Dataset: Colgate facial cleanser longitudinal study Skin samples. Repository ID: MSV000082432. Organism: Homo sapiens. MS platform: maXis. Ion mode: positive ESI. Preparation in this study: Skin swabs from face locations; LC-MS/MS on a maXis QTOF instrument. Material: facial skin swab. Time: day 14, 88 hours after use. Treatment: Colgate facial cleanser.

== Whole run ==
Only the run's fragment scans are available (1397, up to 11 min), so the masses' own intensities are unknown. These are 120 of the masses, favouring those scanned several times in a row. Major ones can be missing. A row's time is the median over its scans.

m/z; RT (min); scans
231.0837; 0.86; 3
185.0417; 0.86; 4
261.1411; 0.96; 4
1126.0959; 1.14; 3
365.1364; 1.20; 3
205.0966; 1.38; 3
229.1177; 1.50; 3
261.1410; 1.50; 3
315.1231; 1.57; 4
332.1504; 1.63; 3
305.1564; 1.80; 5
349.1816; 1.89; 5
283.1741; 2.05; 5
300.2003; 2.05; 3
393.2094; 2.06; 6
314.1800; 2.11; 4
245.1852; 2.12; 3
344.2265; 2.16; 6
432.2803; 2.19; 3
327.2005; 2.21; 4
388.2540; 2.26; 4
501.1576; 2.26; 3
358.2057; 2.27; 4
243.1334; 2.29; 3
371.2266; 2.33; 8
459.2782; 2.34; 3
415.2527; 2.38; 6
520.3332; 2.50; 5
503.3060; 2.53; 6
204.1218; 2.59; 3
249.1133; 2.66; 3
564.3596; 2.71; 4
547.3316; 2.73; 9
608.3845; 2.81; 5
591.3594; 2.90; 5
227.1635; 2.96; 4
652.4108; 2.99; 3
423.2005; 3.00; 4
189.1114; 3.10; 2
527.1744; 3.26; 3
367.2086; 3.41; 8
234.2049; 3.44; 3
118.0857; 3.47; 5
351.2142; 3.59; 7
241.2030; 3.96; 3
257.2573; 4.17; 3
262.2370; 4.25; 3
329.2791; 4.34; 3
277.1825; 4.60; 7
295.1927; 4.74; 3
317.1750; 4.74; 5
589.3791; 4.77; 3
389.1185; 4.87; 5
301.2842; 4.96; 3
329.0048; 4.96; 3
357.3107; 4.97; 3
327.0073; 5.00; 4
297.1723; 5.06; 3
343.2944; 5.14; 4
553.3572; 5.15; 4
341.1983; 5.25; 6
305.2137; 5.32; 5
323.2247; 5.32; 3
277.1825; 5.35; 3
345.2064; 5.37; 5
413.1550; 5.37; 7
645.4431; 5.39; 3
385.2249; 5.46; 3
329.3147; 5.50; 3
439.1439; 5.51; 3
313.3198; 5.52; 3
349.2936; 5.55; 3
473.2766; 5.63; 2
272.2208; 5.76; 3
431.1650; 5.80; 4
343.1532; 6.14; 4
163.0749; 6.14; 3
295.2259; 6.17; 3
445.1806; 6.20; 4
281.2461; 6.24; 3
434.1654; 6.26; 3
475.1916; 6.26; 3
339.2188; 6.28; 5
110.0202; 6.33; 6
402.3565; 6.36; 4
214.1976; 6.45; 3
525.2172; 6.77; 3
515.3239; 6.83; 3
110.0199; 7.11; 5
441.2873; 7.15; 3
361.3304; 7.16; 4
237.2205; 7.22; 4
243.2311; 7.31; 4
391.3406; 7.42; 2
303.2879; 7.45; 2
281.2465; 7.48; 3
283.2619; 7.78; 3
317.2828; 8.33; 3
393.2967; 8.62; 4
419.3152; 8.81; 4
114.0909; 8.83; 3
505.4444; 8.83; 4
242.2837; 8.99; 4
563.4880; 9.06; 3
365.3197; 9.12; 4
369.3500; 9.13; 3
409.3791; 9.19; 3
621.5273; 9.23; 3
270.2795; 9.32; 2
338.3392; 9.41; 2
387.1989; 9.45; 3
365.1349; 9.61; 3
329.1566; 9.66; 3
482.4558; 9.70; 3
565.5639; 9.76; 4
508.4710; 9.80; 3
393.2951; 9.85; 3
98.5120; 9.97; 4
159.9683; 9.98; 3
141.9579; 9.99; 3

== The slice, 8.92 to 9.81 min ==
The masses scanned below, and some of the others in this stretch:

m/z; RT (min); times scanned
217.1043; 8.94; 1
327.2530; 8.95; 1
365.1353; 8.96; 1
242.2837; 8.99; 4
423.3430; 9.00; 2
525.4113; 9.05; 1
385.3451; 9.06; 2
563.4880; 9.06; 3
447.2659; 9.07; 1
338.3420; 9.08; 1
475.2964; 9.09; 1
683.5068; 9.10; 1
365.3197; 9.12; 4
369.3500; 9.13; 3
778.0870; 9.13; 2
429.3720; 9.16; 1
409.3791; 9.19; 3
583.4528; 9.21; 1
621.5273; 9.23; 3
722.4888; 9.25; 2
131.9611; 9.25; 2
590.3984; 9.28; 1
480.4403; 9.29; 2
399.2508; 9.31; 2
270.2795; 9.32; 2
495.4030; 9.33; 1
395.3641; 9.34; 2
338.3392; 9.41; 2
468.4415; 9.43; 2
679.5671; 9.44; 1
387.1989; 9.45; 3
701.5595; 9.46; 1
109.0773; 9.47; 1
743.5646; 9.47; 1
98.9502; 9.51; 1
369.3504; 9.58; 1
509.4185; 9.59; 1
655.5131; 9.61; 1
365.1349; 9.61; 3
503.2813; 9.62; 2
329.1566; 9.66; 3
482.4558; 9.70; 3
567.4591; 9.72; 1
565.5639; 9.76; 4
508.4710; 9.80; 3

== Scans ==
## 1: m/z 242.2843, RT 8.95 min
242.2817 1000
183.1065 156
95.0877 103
Tentative composition C16H36N+. This scan alone may not settle the call.

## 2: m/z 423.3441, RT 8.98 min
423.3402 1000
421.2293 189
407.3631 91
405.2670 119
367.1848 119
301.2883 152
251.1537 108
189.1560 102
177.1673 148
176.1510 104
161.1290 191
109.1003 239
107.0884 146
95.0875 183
Tentative composition C24H48NaO4+.

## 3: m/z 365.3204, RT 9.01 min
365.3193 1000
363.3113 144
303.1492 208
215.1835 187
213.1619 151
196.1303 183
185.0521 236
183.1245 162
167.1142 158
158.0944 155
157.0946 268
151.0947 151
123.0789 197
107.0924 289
Tentative composition C27H41+. This scan alone may not settle the call.

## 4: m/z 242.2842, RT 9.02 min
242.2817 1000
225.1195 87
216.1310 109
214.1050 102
Ion formula C16H36N+; adduct and structure open.

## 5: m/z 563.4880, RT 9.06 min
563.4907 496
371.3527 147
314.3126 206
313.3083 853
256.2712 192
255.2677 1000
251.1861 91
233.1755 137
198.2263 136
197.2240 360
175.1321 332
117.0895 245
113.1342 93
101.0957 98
Ion C32H67O7+, likely [M+H]+ of C32H66O7; structure open. Likely class: Organooxygen compounds. This scan alone may not settle the call.
Ranked candidates for C32H66O7 [M+H]+: CCCCCCCCCCCCCCOCC(C)OCC(C)OCC(C)OCC(C)OCC(C)OCC(C)O (in silico), p=0.13; none of these, p=0.87
Fragment ions: m/z 101.0957 C6H13O+; m/z 117.0895 C6H13O2+; m/z 175.1321 C9H19O3+; m/z 233.1755 C12H25O4+; m/z 251.1861 C12H27O5+; m/z 255.2677 C17H35O+; m/z 313.3083 C20H41O2+; m/z 371.3527 C23H47O3+; m/z 563.4907 precursor

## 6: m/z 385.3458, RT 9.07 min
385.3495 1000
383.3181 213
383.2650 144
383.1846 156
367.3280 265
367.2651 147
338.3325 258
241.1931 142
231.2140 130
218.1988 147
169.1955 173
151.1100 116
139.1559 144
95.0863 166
Tentative composition C27H45O+.

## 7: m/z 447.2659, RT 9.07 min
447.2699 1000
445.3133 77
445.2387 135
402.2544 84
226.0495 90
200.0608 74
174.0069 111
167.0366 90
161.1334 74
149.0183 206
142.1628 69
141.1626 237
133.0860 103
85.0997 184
Low-mass fragments fit 161.1334 C12H17+, 141.1626 C10H21+.

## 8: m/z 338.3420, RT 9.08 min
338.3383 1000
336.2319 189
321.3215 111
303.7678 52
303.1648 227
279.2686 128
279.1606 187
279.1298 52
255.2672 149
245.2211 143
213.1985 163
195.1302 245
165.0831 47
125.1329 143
Tentative composition C22H44NO+. This scan alone may not settle the call.

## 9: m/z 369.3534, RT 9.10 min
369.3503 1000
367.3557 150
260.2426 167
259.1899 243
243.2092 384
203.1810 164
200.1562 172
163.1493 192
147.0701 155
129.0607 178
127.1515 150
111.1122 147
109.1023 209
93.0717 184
Tentative composition C27H45+. This scan alone may not settle the call.

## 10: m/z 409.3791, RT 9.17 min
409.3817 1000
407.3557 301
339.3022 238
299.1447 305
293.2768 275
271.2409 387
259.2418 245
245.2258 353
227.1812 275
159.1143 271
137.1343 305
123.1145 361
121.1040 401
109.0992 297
Tentative composition C30H49+. This scan alone may not settle the call. Some main peaks are unassigned, so the spectrum may be mixed.

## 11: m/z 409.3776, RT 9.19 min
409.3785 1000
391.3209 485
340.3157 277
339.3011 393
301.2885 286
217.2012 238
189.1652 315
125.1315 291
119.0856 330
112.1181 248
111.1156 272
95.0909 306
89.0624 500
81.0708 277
Low-mass fragments fit 125.1315 C9H17+, 119.0856 C9H11+, 111.1156 C8H15+, 81.0708 C6H9+.

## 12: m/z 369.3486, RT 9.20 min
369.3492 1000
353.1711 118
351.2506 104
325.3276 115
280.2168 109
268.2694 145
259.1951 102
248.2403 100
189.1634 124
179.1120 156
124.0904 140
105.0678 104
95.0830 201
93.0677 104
Tentative composition C27H45+. This scan alone may not settle the call.

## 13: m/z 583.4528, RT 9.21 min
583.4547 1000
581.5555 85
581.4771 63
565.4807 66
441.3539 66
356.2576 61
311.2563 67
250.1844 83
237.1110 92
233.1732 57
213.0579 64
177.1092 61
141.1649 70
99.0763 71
Low-mass fragments fit 141.1649 C10H21+.

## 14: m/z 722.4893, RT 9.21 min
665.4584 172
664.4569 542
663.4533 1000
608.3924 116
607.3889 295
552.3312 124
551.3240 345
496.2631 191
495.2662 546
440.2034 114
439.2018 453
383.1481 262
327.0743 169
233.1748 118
Tentative composition C44H69NO5P+.
Fragment ions: m/z 439.2018 C26H32O4P+; m/z 495.2662 C30H40O4P+; m/z 496.2631 C29H39NO4P+; m/z 551.3240 C34H48O4P+; m/z 607.3889 C38H56O4P+; m/z 663.4533 C42H64O4P+ (loss of C2H5NO)

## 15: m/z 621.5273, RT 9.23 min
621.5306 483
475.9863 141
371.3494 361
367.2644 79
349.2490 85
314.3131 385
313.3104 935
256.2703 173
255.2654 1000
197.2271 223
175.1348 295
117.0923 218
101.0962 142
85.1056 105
Tentative composition C35H73O8+. This scan alone may not settle the call.

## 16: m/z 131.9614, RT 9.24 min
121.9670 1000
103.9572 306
Likely inorganic or metal-containing ion.

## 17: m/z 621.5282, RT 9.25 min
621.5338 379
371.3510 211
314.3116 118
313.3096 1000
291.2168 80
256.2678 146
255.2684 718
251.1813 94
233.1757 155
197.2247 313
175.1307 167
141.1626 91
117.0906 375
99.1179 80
Ion C35H73O8+, likely [M+H]+ of C35H72O8; structure open. Likely class: Organooxygen compounds.
Ranked candidates for C35H72O8 [M+H]+: CCCCCCCCCCCCCCOCC(C)OCC(C)OCC(C)OCC(C)OCC(C)OCC(C)OCC(C)O (in silico), p=0.14; none of these, p=0.86
Fragment ions: m/z 99.1179 C7H15+; m/z 117.0906 C6H13O2+; m/z 141.1626 C10H21+; m/z 197.2247 C14H29+; m/z 233.1757 C12H25O4+; m/z 255.2684 C17H35O+; m/z 291.2168 C15H31O5+; m/z 313.3096 C20H41O2+; m/z 371.3510 C23H47O3+; m/z 621.5338 precursor

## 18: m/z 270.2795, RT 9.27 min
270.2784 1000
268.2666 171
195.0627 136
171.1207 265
Tentative composition C17H36NO+. This scan alone may not settle the call.

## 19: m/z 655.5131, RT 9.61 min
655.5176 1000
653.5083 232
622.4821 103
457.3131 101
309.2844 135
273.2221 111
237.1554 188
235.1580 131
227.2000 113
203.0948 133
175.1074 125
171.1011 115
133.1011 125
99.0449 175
Low-mass fragments fit 133.1011 C10H13+, 99.0449 C5H7O2+.

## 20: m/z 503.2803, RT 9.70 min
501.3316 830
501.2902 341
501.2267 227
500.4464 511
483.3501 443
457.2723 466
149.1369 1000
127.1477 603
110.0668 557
Losses from the precursor: CH2O2 to 457.2723. Low-mass fragments fit 127.1477 C9H19+.

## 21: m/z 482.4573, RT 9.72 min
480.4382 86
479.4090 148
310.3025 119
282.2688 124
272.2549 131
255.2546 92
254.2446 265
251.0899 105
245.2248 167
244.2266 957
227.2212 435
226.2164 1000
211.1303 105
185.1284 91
Ion C30H60NO3+, likely [M+H]+ of C30H59NO3; structure open. Likely class: Fatty Acyls. This scan alone may not settle the call.
Fragment ions: m/z 226.2164 C14H28NO+; m/z 244.2266 C14H30NO2+; m/z 245.2248 C18H29+

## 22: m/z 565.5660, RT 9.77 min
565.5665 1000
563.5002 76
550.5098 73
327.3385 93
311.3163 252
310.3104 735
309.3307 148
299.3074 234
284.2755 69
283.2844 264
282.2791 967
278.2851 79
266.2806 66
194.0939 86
[M+H]+ of C36H72N2O2; probably N-[2-(hexadecanoylamino)ethyl]octadecanamide, CCCCCCCCCCCCCCCCCC(=O)NCCNC(=O)CCCCCCCCCCCCCCC or a near isomer. Likely class: Fatty Acyls.
Fragment ions: m/z 278.2851 C19H36N+; m/z 282.2791 C18H36NO+; m/z 299.3074 C18H39N2O+; m/z 310.3104 C20H40NO+; m/z 327.3385 C20H43N2O+; m/z 565.5665 precursor

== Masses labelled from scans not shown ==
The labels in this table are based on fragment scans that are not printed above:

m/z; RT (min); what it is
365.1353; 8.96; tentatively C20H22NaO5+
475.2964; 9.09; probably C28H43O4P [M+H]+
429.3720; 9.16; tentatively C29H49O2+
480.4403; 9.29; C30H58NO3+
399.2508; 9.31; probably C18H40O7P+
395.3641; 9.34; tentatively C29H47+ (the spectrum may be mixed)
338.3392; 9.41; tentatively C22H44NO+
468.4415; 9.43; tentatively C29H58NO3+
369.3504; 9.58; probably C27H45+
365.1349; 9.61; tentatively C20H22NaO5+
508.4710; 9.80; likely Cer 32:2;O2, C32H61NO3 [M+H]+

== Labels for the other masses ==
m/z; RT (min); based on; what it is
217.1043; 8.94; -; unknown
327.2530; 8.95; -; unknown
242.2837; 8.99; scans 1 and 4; tentatively C16H36N+
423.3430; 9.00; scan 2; tentatively C24H48NaO4+
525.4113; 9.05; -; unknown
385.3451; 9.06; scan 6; tentatively C27H45O+
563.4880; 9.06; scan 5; probably C32H66O7 [M+H]+
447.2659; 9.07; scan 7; unknown
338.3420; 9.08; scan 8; tentatively C22H44NO+
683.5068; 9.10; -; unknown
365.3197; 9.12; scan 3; tentatively C27H41+
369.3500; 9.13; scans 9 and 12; tentatively C27H45+
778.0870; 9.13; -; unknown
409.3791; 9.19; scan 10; tentatively C30H49+ (the spectrum may be mixed)
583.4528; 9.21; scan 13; unknown
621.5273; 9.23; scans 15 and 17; probably C35H72O8 [M+H]+
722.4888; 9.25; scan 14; tentatively C44H69NO5P+
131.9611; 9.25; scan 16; probably an inorganic or metal-containing ion
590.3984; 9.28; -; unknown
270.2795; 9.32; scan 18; tentatively C17H36NO+
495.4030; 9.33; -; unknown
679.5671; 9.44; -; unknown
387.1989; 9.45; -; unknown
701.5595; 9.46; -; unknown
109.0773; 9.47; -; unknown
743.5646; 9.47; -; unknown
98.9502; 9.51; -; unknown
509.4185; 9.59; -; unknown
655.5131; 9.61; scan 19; unknown
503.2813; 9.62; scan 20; unknown
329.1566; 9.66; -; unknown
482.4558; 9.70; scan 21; probably C30H59NO3 [M+H]+
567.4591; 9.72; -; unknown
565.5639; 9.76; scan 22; likely N-[2-(hexadecanoylamino)ethyl]octadecanamide or an isomer, C36H72N2O2 [M+H]+, usually a lab contaminant